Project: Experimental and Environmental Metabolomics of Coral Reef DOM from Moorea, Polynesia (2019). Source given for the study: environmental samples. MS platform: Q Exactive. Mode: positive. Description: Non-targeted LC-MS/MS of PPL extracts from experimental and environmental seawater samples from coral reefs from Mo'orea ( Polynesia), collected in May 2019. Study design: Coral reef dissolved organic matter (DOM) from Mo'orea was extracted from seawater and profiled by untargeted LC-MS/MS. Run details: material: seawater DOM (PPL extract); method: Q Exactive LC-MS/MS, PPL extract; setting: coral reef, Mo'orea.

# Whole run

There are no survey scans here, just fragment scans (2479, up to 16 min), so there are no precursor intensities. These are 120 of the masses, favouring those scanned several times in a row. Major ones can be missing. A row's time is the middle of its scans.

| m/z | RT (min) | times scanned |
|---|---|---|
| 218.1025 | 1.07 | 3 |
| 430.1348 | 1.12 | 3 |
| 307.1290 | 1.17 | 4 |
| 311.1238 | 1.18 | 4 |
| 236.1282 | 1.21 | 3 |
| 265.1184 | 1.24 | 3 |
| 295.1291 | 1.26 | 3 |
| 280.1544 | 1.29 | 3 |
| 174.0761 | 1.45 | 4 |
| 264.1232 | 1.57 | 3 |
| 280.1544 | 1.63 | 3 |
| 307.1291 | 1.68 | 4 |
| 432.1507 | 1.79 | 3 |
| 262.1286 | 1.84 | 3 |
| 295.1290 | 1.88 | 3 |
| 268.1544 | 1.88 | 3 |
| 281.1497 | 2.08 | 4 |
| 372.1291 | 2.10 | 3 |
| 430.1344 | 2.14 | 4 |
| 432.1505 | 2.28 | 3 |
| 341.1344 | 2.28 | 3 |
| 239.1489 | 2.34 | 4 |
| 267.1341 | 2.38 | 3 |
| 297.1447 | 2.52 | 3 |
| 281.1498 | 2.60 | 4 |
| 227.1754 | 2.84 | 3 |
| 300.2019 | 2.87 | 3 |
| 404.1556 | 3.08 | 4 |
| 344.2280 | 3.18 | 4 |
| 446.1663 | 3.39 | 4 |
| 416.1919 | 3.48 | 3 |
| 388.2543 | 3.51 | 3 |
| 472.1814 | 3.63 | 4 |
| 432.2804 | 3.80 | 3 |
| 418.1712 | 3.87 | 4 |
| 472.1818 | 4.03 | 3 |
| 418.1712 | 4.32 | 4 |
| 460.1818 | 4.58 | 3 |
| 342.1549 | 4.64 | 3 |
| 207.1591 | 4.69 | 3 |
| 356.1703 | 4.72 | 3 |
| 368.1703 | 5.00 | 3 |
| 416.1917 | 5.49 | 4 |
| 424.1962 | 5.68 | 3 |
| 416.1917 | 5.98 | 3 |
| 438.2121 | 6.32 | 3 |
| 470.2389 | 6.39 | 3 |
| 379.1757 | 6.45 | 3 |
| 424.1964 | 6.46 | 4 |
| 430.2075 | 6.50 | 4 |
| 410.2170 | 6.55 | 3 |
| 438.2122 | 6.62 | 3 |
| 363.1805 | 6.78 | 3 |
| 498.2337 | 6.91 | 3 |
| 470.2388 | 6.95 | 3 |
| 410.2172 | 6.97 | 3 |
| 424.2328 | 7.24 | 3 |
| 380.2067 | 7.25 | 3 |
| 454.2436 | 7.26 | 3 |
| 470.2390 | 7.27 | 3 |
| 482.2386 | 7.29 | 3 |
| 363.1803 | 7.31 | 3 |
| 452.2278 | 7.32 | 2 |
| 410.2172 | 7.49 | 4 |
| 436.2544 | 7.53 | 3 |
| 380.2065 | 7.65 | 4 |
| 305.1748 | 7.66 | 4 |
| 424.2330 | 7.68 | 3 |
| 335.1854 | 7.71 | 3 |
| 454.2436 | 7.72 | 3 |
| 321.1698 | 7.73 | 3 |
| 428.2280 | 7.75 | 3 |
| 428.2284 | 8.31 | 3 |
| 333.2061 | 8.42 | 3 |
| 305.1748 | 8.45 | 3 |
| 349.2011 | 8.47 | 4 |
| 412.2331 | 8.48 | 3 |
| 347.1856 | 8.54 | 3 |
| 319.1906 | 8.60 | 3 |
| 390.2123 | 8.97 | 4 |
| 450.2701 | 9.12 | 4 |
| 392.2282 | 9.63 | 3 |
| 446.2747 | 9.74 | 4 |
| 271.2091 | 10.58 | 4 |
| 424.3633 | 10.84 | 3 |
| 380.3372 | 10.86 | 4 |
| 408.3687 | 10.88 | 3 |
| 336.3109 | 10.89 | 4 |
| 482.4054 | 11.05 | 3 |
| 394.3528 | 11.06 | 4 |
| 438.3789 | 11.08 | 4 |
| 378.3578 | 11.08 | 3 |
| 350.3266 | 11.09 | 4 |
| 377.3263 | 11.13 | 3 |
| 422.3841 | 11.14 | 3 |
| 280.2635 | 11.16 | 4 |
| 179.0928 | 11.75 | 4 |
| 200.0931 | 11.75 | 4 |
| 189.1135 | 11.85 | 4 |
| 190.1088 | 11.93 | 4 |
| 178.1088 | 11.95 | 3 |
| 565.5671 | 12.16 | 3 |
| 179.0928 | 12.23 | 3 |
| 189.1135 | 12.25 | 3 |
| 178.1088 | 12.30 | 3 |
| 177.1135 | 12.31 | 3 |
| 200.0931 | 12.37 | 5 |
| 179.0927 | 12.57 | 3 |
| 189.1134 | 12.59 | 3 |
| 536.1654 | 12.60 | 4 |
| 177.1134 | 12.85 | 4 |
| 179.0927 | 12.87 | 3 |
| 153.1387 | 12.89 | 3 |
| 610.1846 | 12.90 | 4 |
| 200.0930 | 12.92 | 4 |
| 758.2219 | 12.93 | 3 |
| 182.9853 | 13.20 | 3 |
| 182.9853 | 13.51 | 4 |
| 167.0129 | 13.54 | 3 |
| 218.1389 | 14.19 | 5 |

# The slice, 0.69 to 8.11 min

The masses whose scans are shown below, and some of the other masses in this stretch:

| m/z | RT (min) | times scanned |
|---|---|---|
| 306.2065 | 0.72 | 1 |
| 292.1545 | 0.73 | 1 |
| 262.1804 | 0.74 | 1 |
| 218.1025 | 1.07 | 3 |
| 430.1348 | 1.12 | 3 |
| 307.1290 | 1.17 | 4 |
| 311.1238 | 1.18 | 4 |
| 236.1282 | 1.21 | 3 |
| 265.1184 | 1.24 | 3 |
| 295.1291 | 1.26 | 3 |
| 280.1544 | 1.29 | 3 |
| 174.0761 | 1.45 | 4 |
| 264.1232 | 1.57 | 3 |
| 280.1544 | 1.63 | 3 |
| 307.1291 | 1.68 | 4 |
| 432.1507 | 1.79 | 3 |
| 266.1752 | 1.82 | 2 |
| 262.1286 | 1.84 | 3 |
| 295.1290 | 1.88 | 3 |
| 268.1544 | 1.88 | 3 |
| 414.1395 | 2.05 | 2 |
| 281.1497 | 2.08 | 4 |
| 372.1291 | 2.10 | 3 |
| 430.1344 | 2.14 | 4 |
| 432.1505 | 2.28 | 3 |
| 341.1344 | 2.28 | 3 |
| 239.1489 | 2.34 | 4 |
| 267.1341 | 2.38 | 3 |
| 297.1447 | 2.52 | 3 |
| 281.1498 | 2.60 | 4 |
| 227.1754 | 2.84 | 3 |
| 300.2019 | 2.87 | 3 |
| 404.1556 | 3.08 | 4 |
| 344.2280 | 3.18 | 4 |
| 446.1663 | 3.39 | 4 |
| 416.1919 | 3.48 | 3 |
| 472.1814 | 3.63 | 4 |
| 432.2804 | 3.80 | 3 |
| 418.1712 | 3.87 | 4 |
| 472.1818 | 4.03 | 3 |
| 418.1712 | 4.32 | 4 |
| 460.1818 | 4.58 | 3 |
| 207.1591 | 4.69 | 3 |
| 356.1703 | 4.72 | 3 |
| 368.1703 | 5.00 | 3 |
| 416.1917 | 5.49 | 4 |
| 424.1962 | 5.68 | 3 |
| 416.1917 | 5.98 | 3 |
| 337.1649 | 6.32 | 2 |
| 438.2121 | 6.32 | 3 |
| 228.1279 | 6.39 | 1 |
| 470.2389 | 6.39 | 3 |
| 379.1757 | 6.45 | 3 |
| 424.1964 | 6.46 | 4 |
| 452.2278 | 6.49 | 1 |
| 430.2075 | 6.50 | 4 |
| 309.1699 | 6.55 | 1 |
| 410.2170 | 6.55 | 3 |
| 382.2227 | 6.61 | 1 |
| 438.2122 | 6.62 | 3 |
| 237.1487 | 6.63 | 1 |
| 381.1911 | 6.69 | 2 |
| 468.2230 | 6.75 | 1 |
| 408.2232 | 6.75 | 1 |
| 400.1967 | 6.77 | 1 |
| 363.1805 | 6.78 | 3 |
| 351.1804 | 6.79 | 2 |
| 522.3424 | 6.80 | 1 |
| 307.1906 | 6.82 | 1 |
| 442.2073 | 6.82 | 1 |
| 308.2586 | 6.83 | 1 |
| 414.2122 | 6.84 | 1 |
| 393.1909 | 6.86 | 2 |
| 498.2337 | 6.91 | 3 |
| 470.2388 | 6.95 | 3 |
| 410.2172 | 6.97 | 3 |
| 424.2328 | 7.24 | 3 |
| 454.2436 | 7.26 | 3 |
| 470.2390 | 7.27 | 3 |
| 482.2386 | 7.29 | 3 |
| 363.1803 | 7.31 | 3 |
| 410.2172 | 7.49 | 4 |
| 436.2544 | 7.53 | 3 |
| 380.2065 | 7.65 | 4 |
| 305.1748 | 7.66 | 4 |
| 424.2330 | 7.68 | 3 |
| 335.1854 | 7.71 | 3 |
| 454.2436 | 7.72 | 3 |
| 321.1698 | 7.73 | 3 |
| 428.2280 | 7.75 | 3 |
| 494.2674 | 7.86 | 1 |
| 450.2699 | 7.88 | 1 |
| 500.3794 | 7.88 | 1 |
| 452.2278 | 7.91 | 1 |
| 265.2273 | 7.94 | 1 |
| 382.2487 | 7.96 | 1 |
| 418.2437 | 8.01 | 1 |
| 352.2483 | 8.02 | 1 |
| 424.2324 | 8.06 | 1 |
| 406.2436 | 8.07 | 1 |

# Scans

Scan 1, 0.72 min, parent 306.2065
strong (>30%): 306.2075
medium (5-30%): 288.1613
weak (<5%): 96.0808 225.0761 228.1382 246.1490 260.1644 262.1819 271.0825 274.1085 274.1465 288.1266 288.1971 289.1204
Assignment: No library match. No formula scored well. Mass differences fit H2O to 288.1971, C2H6O to 260.1644. Low-mass fragments fit 96.0808 C6H10N+.

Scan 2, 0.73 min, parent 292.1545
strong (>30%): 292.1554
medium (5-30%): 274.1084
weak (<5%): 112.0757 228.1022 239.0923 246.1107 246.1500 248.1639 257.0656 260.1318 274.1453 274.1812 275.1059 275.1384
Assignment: Likely formula C16H21NO4 ([M+H]+, ion C16H22NO4+). Estimated probability 0.78.
Fragment ions:
112.0757: C6H10NO+
228.1022: C14H14NO2+
246.1500: C15H20NO2+ (loss of CH2O2)
248.1639: C15H22NO2+ (loss of CO2)
292.1554: C16H22NO4+ (precursor)

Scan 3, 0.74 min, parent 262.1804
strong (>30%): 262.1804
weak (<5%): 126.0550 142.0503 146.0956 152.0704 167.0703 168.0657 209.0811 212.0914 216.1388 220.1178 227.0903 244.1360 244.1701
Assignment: Tentative composition C16H24NO2+. The call may need more than this one scan.

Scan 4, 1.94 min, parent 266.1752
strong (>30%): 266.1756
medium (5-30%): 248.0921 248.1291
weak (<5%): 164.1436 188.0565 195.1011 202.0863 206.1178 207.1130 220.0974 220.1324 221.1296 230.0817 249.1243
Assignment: Tentative composition C15H24NO3+.

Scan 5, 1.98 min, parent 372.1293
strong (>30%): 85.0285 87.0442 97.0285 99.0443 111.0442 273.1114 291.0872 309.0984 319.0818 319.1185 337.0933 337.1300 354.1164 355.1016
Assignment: Composition C16H22NO9+; not identified further. Estimated probability 1.00.
Fragment ions:
85.0285: C4H5O2+
87.0442: C4H7O2+
97.0285: C5H5O2+
99.0443: C5H7O2+
111.0442: C6H7O2+
291.0872: C15H15O6+
319.0818: C16H15O7+ (loss of 2 H2O + NH3)
355.1016: C16H19O9+ (loss of NH3)

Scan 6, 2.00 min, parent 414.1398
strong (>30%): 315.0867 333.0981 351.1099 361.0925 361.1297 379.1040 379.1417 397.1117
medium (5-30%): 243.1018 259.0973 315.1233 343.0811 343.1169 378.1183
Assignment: Composition C18H24NO10+; not identified further. Estimated probability 0.96.
Fragment ions:
243.1018: C15H15O3+
259.0973: C15H15O4+
315.0867: C17H15O6+
333.0981: C17H17O7+
343.0811: C18H15O7+
361.0925: C18H17O8+ (loss of 2 H2O + NH3)
378.1183: C18H20NO8+ (loss of 2 H2O)

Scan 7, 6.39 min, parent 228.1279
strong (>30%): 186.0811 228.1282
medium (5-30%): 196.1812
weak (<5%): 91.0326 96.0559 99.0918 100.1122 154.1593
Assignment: C9H17N5S, [M+H]+: Ametryn or an isomer (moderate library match). CCNc1nc(NC(C)C)nc(SC)n1. Compound class: Organoheterocyclic compounds > Triazines.
Fragment ions:
91.0326: C2H7N2S+
96.0559: C4H6N3+
186.0811: C6H12N5S+ (loss of C3H6)
228.1282: C9H18N5S+ (precursor)

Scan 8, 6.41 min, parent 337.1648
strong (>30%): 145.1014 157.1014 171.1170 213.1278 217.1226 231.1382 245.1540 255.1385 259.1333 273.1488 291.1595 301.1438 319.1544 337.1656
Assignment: Composition C18H25O6+; not identified further. Estimated probability 1.00.
Fragment ions:
145.1014: C11H13+
157.1014: C12H13+
171.1170: C13H15+
213.1278: C15H17O+
217.1226: C14H17O2+
231.1382: C15H19O2+
245.1540: C16H21O2+ (loss of C2H4O4)
255.1385: C17H19O2+
259.1333: C16H19O3+ (loss of C2H6O3)
273.1488: C17H21O3+ (loss of CH2O2 + H2O)
291.1595: C17H23O4+ (loss of CH2O2)
301.1438: C18H21O4+ (loss of 2 H2O)
319.1544: C18H23O5+ (loss of H2O)
337.1656: C18H25O6+ (precursor)

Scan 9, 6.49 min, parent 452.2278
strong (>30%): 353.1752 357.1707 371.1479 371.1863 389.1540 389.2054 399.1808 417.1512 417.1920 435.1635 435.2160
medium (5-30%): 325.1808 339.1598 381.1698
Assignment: Composition C23H34NO8+; not identified further. Estimated probability 0.99.
Fragment ions:
325.1808: C21H25O3+
339.1598: C21H23O4+
353.1752: C22H25O4+
357.1707: C21H25O5+
371.1479: C21H23O6+
371.1863: C22H27O5+
381.1698: C23H25O5+
389.2054: C18H31NO8+•
399.1808: C23H27O6+ (loss of 2 H2O + NH3)
417.1920: C23H29O7+ (loss of H2O + NH3)

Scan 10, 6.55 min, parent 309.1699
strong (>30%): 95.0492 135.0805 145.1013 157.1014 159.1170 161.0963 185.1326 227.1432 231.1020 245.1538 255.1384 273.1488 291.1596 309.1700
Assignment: Likely formula C17H24O5 ([M+H]+, ion C17H25O5+). Estimated probability 0.89.
Fragment ions:
95.0492: C6H7O+
135.0805: C9H11O+
145.1013: C11H13+
157.1014: C12H13+
159.1170: C12H15+
161.0963: C11H13O+
185.1326: C14H17+
227.1432: C16H19O+
231.1020: C14H15O3+
245.1538: C16H21O2+ (loss of CH2O2 + H2O)
255.1384: C17H19O2+ (loss of 3 H2O)
273.1488: C17H21O3+ (loss of 2 H2O)
291.1596: C17H23O4+ (loss of H2O)
309.1700: C17H25O5+ (precursor)

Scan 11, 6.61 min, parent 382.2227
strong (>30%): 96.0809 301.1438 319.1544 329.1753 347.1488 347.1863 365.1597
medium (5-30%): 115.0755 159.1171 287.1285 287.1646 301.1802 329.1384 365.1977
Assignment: Composition C20H32NO6+; not identified further. Estimated probability 1.00.
Fragment ions:
115.0755: C6H11O2+
159.1171: C12H15+
287.1285: C17H19O4+
287.1646: C18H23O3+
301.1438: C18H21O4+
301.1802: C19H25O3+
319.1544: C18H23O5+
329.1753: C20H25O4+ (loss of 2 H2O + NH3)
347.1863: C20H27O5+ (loss of H2O + NH3)

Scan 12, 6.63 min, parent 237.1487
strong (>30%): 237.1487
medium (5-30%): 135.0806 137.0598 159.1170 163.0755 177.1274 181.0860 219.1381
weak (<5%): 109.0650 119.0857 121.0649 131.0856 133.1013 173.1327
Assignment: Likely formula C14H20O3 ([M+H]+, ion C14H21O3+). Estimated probability 0.90.
Fragment ions:
109.0650: C7H9O+
119.0857: C9H11+
121.0649: C8H9O+
131.0856: C10H11+
133.1013: C10H13+
135.0806: C9H11O+
137.0598: C8H9O2+
159.1170: C12H15+ (loss of C2H6O3)
163.0755: C10H11O2+ (loss of C4H10O)
173.1327: C13H17+ (loss of CH2O2 + H2O)
177.1274: C12H17O+ (loss of C2H4O2)
181.0860: C10H13O3+ (loss of C4H8)
219.1381: C14H19O2+ (loss of H2O)
237.1487: C14H21O3+ (precursor)

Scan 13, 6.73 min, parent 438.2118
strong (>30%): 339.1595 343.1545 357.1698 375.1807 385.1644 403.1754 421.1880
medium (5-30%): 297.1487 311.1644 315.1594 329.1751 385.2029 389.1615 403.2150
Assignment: Likely formula C22H28O8 ([M+NH4]+, ion C22H32NO8+). Estimated probability 0.97.
Fragment ions:
297.1487: C19H21O3+
311.1644: C20H23O3+
315.1594: C19H23O4+
329.1751: C20H25O4+
339.1595: C21H23O4+
343.1545: C20H23O5+
357.1698: C21H25O5+
375.1807: C21H27O6+ (loss of CH5NO2)
385.1644: C22H25O6+ (loss of 2 H2O + NH3)
403.1754: C22H27O7+ (loss of H2O + NH3)

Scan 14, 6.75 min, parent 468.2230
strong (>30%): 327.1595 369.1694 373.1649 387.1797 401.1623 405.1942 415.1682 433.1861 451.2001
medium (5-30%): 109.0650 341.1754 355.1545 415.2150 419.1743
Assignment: Likely formula C23H30O9 ([M+NH4]+, ion C23H34NO9+). Estimated probability 0.95.
Fragment ions:
109.0650: C7H9O+
327.1595: C20H23O4+
341.1754: C21H25O4+
355.1545: C21H23O5+
369.1694: C22H25O5+
373.1649: C21H25O6+
387.1797: C22H27O6+
433.1861: C23H29O8+ (loss of H2O + NH3)

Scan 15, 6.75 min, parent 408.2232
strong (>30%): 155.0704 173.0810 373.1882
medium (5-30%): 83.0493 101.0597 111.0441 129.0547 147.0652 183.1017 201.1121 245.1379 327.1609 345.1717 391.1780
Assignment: Likely formula C18H30O9 ([M+NH4]+, ion C18H34NO9+). Estimated probability 0.98.
Ranked candidates for C18H30O9 [M+NH4]+:
0.13 O=C(O)CCCCC(=O)OCCCCOC(=O)CCCCC(=O)OCCO (in silico)
0.87 something else
Fragment ions:
83.0493: C5H7O+
101.0597: C5H9O2+
111.0441: C6H7O2+
129.0547: C6H9O3+
147.0652: C6H11O4+
155.0704: C8H11O3+
173.0810: C8H13O4+
183.1017: C10H15O3+
201.1121: C10H17O4+
245.1379: C12H21O5+

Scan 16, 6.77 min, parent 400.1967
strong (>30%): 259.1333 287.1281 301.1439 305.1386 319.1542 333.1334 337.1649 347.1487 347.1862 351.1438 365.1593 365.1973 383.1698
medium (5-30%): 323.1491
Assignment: Likely formula C19H26O8 ([M+NH4]+, ion C19H30NO8+). Estimated probability 0.97.
Fragment ions:
259.1333: C16H19O3+
287.1281: C17H19O4+
301.1439: C18H21O4+
305.1386: C17H21O5+
319.1542: C18H23O5+
323.1491: C17H23O6+ (loss of C2H7NO2)
333.1334: C18H21O6+
337.1649: C18H25O6+ (loss of CH5NO2)
347.1487: C19H23O6+ (loss of 2 H2O + NH3)
351.1438: C18H23O7+
365.1593: C19H25O7+ (loss of H2O + NH3)
383.1698: C19H27O8+ (loss of NH3)

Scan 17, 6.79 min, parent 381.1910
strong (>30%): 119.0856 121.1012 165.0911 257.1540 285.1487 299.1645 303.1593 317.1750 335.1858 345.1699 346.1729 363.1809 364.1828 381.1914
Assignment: Likely formula C20H28O7 ([M+H]+, ion C20H29O7+). Estimated probability 0.97.
Fragment ions:
119.0856: C9H11+
121.1012: C9H13+
165.0911: C10H13O2+
257.1540: C17H21O2+
285.1487: C18H21O3+
299.1645: C19H23O3+
303.1593: C18H23O4+ (loss of C2H6O3)
317.1750: C19H25O4+ (loss of CH2O2 + H2O)
335.1858: C19H27O5+ (loss of CH2O2)
345.1699: C20H25O5+ (loss of 2 H2O)
363.1809: C20H27O6+ (loss of H2O)
381.1914: C20H29O7+ (precursor)

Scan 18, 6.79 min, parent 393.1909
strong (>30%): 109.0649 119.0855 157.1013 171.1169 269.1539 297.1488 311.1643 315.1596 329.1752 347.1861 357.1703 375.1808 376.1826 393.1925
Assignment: Likely formula C21H28O7 ([M+H]+, ion C21H29O7+). Estimated probability 0.83. Class: Prenol lipids.
Ranked candidates for C21H28O7 [M+H]+:
0.09 COC1=C(C)C2CC(=O)OC3C(O)C4C(C)CC(O)C(=O)C4(C)C(C1=O)C23C
0.08 Nothospondin, COC1=C(C)C2CC(=O)OC3CC4C(C)C(O)C(O)C(=O)C4(C)C(C1=O)C32C
0.06 Picrasin G, COC1=C(C)C2(O)CC(=O)OC3CC4C(C)CC(O)C(=O)C4(C)C(C1=O)C32C
0.05 COC1=CC(C)C2CC3OC(=O)CC4C(C)(O)C(=O)C(O)C(C2(C)C1=O)C34C
0.04 COC1=C(CO)C2CC(=O)OC3CC4C(C)CC(O)C(=O)C4(C)C(C1=O)C32C (in silico)
0.68 something else
Fragment ions:
109.0649: C7H9O+
119.0855: C9H11+
157.1013: C12H13+
171.1169: C13H15+
269.1539: C18H21O2+
297.1488: C19H21O3+
311.1643: C20H23O3+
315.1596: C19H23O4+ (loss of C2H6O3)
329.1752: C20H25O4+ (loss of CH2O2 + H2O)
347.1861: C20H27O5+ (loss of CH2O2)
357.1703: C21H25O5+ (loss of 2 H2O)
375.1808: C21H27O6+ (loss of H2O)
393.1925: C21H29O7+ (precursor)

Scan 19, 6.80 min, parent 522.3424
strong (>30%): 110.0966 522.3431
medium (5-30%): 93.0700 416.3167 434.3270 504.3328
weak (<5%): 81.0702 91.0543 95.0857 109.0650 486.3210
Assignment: Composition C29H48NO7+; not identified further. Estimated probability 0.99.
Fragment ions:
81.0702: C6H9+
91.0543: C7H7+
93.0700: C7H9+
95.0857: C7H11+
109.0650: C7H9O+
110.0966: C7H12N+
416.3167: C26H42NO3+
434.3270: C26H44NO4+ (loss of C3H4O3)
486.3210: C29H44NO5+ (loss of 2 H2O)
504.3328: C29H46NO6+ (loss of H2O)
522.3431: C29H48NO7+ (precursor)

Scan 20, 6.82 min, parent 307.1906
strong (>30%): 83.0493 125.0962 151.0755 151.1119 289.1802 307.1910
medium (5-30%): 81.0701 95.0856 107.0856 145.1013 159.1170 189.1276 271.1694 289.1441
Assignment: Composition C18H27O4+; not identified further. Estimated probability 1.00.
Fragment ions:
81.0701: C6H9+
83.0493: C5H7O+
95.0856: C7H11+
107.0856: C8H11+
125.0962: C8H13O+
145.1013: C11H13+
151.0755: C9H11O2+
151.1119: C10H15O+
159.1170: C12H15+
189.1276: C13H17O+
271.1694: C18H23O2+ (loss of 2 H2O)
289.1802: C18H25O3+ (loss of H2O)
307.1910: C18H27O4+ (precursor)

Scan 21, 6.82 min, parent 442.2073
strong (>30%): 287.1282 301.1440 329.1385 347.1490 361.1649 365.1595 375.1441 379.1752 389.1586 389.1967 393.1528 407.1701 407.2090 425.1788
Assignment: Likely formula C21H28O9 ([M+NH4]+, ion C21H32NO9+). Estimated probability 0.98.
Fragment ions:
301.1440: C18H21O4+
329.1385: C19H21O5+
347.1490: C19H23O6+
361.1649: C20H25O6+
365.1595: C19H25O7+ (loss of C2H7NO2)
375.1441: C20H23O7+
379.1752: C20H27O7+ (loss of CH5NO2)
389.1586: C21H25O7+ (loss of 2 H2O + NH3)
407.1701: C21H27O8+ (loss of H2O + NH3)

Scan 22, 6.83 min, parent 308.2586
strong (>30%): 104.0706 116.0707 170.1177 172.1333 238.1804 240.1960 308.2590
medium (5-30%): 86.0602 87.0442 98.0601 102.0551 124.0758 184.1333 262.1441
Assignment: Composition C19H34NO2+; not identified further. Estimated probability 1.00.
Fragment ions:
86.0602: C4H8NO+
87.0442: C4H7O2+
98.0601: C5H8NO+
102.0551: C4H8NO2+
104.0706: C4H10NO2+
116.0707: C5H10NO2+
124.0758: C7H10NO+
170.1177: C9H16NO2+
172.1333: C9H18NO2+
184.1333: C10H18NO2+
238.1804: C14H24NO2+ (loss of C5H10)
240.1960: C14H26NO2+ (loss of C5H8)
308.2590: C19H34NO2+ (precursor)

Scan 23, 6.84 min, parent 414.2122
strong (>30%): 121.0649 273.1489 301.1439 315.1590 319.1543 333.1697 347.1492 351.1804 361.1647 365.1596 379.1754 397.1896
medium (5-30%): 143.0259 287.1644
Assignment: Likely formula C20H28O8 ([M+NH4]+, ion C20H32NO8+). Estimated probability 0.96.
Fragment ions:
121.0649: C8H9O+
273.1489: C17H21O3+
287.1644: C18H23O3+
301.1439: C18H21O4+
315.1590: C19H23O4+
319.1543: C18H23O5+
333.1697: C19H25O5+
347.1492: C19H23O6+
351.1804: C19H27O6+ (loss of CH5NO2)
361.1647: C20H25O6+ (loss of 2 H2O + NH3)
365.1596: C19H25O7+
379.1754: C20H27O7+ (loss of H2O + NH3)

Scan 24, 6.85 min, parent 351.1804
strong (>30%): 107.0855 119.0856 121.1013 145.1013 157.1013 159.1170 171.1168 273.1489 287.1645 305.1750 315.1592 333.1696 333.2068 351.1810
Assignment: Composition C19H27O6+; not identified further. Estimated probability 1.00.
Fragment ions:
107.0855: C8H11+
119.0856: C9H11+
121.1013: C9H13+
145.1013: C11H13+
157.1013: C12H13+
159.1170: C12H15+
171.1168: C13H15+
273.1489: C17H21O3+ (loss of C2H6O3)
287.1645: C18H23O3+ (loss of CH2O2 + H2O)
305.1750: C18H25O4+ (loss of CH2O2)
315.1592: C19H23O4+ (loss of 2 H2O)
333.1696: C19H25O5+ (loss of H2O)
351.1810: C19H27O6+ (precursor)

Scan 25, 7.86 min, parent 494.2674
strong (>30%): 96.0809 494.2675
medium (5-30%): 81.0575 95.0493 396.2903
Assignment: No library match. Ranked ion formulas (unconfirmed): C26H41NO6P+ 0.73. If right, neutral C26H40NO6P, [M+H]+. Under C26H41NO6P+: assigned ions: 396.2903 C26H38NO2+, 96.0809 C6H10N+, 95.0493 C6H7O+. Mass differences fit H3PO4 to 396.2903.

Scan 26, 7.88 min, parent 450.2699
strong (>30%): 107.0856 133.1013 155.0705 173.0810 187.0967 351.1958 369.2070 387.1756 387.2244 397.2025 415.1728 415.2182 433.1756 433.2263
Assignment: Composition C21H40NO9+; not identified further. A better scan would help confirm this.

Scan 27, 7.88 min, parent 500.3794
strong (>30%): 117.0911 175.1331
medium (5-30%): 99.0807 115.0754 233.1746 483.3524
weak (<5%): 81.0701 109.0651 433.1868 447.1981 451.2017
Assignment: Likely PPG (8), CC(O)COC(C)COC(C)COC(C)COC(C)COC(C)COC(C)COC(C)CO (C24H50O9, [M+NH4]+). Estimated probability 0.73. Class: Organooxygen compounds.
Ranked candidates for C24H50O9 [M+NH4]+:
0.73 PPG (8), CC(O)COC(C)COC(C)COC(C)COC(C)COC(C)COC(C)COC(C)CO
0.05 OCCCOCCCOCCCOCCCOCCCOCCCOCCCOCCCO
0.04 CC(O)COC(C)COC(C)COC(C)COCC(C)OCC(C)OCC(C)OCC(C)O
0.18 something else
Fragment ions:
81.0701: C6H9+
99.0807: C6H11O+
109.0651: C7H9O+
115.0754: C6H11O2+
117.0911: C6H13O2+
175.1331: C9H19O3+
233.1746: C12H25O4+
483.3524: C24H51O9+ (loss of NH3)

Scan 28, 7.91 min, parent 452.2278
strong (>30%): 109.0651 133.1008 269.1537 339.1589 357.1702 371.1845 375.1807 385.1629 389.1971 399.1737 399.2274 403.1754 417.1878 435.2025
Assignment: Composition C23H34NO8+; not identified further. Estimated probability 1.00.
Fragment ions:
109.0651: C7H9O+
133.1008: C10H13+
269.1537: C18H21O2+
339.1589: C21H23O4+
357.1702: C21H25O5+
371.1845: C22H27O5+
375.1807: C21H27O6+ (loss of C2H7NO2)
389.1971: C22H29O6+ (loss of CH5NO2)
403.1754: C22H27O7+
435.2025: C23H31O8+ (loss of NH3)

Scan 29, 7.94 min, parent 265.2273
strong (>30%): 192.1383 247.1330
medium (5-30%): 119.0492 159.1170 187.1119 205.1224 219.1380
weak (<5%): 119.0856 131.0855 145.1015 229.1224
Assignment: Tentative composition C16H29N2O+. The call may need more than this one scan. Estimated probability 0.56.
Fragment ions:
119.0492: C8H7O+
119.0856: C9H11+
131.0855: C10H11+
145.1015: C11H13+
192.1383: C12H18NO+ (loss of C4H11N)

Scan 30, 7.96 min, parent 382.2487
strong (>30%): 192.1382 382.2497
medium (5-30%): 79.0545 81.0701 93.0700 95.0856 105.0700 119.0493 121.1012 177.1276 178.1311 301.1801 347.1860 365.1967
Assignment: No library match. No formula scored well. Low-mass fragments fit 121.1012 C9H13+, 105.0700 C8H9+, 95.0856 C7H11+, 93.0700 C7H9+, 81.0701 C6H9+, 79.0545 C6H7+.

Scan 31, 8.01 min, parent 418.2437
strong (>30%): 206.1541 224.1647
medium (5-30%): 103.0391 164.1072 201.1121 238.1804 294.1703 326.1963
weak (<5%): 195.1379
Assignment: Tentative composition C20H36NO8+. Estimated probability 0.74.
Fragment ions:
103.0391: C4H7O3+
164.1072: C10H14NO+
195.1379: C12H19O2+
201.1121: C10H17O4+
206.1541: C13H20NO+
224.1647: C13H22NO2+
238.1804: C14H24NO2+
326.1963: C17H28NO5+ (loss of C3H8O3)

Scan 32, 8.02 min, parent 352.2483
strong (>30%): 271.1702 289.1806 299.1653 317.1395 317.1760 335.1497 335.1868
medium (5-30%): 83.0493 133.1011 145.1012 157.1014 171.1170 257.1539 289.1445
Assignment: Likely formula C20H30O4 ([M+NH4]+, ion C20H34NO4+).

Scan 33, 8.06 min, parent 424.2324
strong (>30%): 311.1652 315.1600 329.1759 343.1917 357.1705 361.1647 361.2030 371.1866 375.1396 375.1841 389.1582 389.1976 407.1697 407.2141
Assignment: Likely formula C22H30O7 ([M+NH4]+, ion C22H34NO7+). Estimated probability 0.97.
Fragment ions:
311.1652: C20H23O3+
315.1600: C19H23O4+
329.1759: C20H25O4+
343.1917: C21H27O4+
357.1705: C21H25O5+
361.1647: C20H25O6+
371.1866: C22H27O5+ (loss of 2 H2O + NH3)

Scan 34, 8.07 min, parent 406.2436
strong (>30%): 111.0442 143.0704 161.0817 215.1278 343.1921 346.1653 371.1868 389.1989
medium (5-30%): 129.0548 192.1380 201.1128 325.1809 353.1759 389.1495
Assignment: Likely formula C19H32O8 ([M+NH4]+, ion C19H36NO8+). Estimated probability 0.95.
Fragment ions:
111.0442: C6H7O2+
129.0548: C6H9O3+
143.0704: C7H11O3+
161.0817: C7H13O4+
192.1380: C12H18NO+
201.1128: C10H17O4+
215.1278: C11H19O4+

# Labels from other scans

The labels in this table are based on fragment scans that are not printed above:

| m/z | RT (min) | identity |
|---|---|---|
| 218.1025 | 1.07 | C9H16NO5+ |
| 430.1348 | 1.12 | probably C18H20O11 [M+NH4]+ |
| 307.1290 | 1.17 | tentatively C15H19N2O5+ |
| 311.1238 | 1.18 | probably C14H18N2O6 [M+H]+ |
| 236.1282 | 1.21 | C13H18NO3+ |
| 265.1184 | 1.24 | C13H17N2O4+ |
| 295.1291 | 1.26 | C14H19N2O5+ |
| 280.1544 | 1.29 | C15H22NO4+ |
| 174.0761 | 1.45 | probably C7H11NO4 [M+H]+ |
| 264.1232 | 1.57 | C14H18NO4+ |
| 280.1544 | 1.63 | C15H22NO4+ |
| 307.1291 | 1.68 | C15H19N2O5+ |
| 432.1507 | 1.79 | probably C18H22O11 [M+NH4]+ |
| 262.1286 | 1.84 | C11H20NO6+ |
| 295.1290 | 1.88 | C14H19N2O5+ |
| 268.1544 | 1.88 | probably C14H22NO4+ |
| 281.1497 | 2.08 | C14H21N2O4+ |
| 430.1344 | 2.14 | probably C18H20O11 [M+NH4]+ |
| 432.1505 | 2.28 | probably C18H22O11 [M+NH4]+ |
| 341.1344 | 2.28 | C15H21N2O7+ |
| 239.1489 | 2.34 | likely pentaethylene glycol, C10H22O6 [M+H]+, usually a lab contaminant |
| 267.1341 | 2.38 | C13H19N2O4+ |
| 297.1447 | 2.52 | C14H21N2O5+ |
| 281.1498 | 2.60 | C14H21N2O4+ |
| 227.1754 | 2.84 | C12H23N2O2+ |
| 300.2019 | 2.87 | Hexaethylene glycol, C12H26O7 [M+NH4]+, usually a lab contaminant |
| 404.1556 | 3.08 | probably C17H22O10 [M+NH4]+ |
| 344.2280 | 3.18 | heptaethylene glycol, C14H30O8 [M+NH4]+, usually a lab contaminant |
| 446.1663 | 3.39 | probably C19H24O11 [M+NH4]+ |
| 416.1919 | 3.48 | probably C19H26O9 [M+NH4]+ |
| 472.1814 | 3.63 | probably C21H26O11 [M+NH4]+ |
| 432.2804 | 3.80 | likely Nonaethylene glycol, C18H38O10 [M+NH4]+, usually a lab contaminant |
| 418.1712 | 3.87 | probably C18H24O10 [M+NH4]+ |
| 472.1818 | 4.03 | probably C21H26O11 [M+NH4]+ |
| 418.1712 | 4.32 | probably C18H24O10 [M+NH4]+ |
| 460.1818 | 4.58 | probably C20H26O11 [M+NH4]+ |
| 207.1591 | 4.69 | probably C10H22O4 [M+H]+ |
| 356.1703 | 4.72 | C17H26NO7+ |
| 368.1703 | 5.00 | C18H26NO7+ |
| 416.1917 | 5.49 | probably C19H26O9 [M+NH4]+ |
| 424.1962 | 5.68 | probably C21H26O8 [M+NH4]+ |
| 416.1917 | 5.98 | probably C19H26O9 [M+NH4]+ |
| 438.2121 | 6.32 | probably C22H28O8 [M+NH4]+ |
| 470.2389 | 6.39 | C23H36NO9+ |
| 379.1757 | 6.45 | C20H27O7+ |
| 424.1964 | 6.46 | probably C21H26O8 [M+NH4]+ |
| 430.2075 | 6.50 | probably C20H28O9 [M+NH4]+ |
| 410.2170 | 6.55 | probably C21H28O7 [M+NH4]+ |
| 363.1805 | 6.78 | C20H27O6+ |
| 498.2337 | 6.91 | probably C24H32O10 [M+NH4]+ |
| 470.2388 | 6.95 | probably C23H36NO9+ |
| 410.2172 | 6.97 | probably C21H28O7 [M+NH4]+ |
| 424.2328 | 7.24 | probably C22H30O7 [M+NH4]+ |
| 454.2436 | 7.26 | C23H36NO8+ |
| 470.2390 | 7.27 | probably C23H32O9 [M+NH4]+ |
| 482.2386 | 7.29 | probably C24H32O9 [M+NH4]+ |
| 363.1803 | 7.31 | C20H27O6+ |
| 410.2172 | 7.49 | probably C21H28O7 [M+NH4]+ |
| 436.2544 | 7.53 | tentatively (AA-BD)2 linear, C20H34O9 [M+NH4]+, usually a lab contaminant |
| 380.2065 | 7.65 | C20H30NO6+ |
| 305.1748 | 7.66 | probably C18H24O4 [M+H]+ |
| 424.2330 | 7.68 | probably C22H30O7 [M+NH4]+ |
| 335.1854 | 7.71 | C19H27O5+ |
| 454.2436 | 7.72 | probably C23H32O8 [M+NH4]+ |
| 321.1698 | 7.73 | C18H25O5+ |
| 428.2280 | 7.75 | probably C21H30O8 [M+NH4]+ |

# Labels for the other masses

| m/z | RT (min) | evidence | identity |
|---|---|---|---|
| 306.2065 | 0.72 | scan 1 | unlabelled |
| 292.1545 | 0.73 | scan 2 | probably C16H21NO4 [M+H]+ |
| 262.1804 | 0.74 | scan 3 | tentatively C16H24NO2+ |
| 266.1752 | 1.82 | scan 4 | tentatively C15H24NO3+ |
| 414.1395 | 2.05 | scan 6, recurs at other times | C18H24NO10+ (perhaps background, or a peak's tail) |
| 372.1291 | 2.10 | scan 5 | C16H22NO9+ |
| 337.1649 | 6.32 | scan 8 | C18H25O6+ |
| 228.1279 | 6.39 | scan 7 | tentatively Ametryn or an isomer, C9H17N5S [M+H]+ |
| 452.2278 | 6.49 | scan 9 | C23H34NO8+ |
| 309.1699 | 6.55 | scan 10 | probably C17H24O5 [M+H]+ |
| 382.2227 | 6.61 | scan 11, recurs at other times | C20H32NO6+ (perhaps background, or a peak's tail) |
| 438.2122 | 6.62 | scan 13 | probably C22H28O8 [M+NH4]+ |
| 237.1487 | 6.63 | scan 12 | probably C14H20O3 [M+H]+ |
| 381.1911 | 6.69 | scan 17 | probably C20H28O7 [M+H]+ |
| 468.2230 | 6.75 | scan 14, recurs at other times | probably C23H30O9 [M+NH4]+ (perhaps background, or a peak's tail) |
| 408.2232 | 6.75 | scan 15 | probably C18H30O9 [M+NH4]+ |
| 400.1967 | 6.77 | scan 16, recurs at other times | probably C19H26O8 [M+NH4]+ (perhaps background, or a peak's tail) |
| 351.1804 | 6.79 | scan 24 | C19H27O6+ |
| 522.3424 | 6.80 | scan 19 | C29H48NO7+ |
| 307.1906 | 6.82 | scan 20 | C18H27O4+ |
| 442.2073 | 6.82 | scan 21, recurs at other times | probably C21H28O9 [M+NH4]+ (perhaps background, or a peak's tail) |
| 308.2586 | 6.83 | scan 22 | C19H34NO2+ |
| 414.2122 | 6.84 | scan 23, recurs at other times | probably C20H28O8 [M+NH4]+ (perhaps background, or a peak's tail) |
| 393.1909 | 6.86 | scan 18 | probably C21H28O7 [M+H]+ |
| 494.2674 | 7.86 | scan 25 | unlabelled |
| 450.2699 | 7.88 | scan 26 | probably C21H40NO9+ |
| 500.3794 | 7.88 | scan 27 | likely PPG (8), C24H50O9 [M+NH4]+, usually a lab contaminant |
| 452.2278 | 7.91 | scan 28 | C23H34NO8+ |
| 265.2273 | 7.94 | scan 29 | tentatively C16H29N2O+ |
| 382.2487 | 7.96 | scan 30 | unlabelled |
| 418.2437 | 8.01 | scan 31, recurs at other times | tentatively C20H36NO8+ (perhaps background, or a peak's tail) |
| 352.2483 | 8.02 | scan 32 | probably C20H30O4 [M+NH4]+ |
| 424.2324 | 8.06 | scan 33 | probably C22H30O7 [M+NH4]+ |
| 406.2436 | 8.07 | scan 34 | probably C19H32O8 [M+NH4]+ |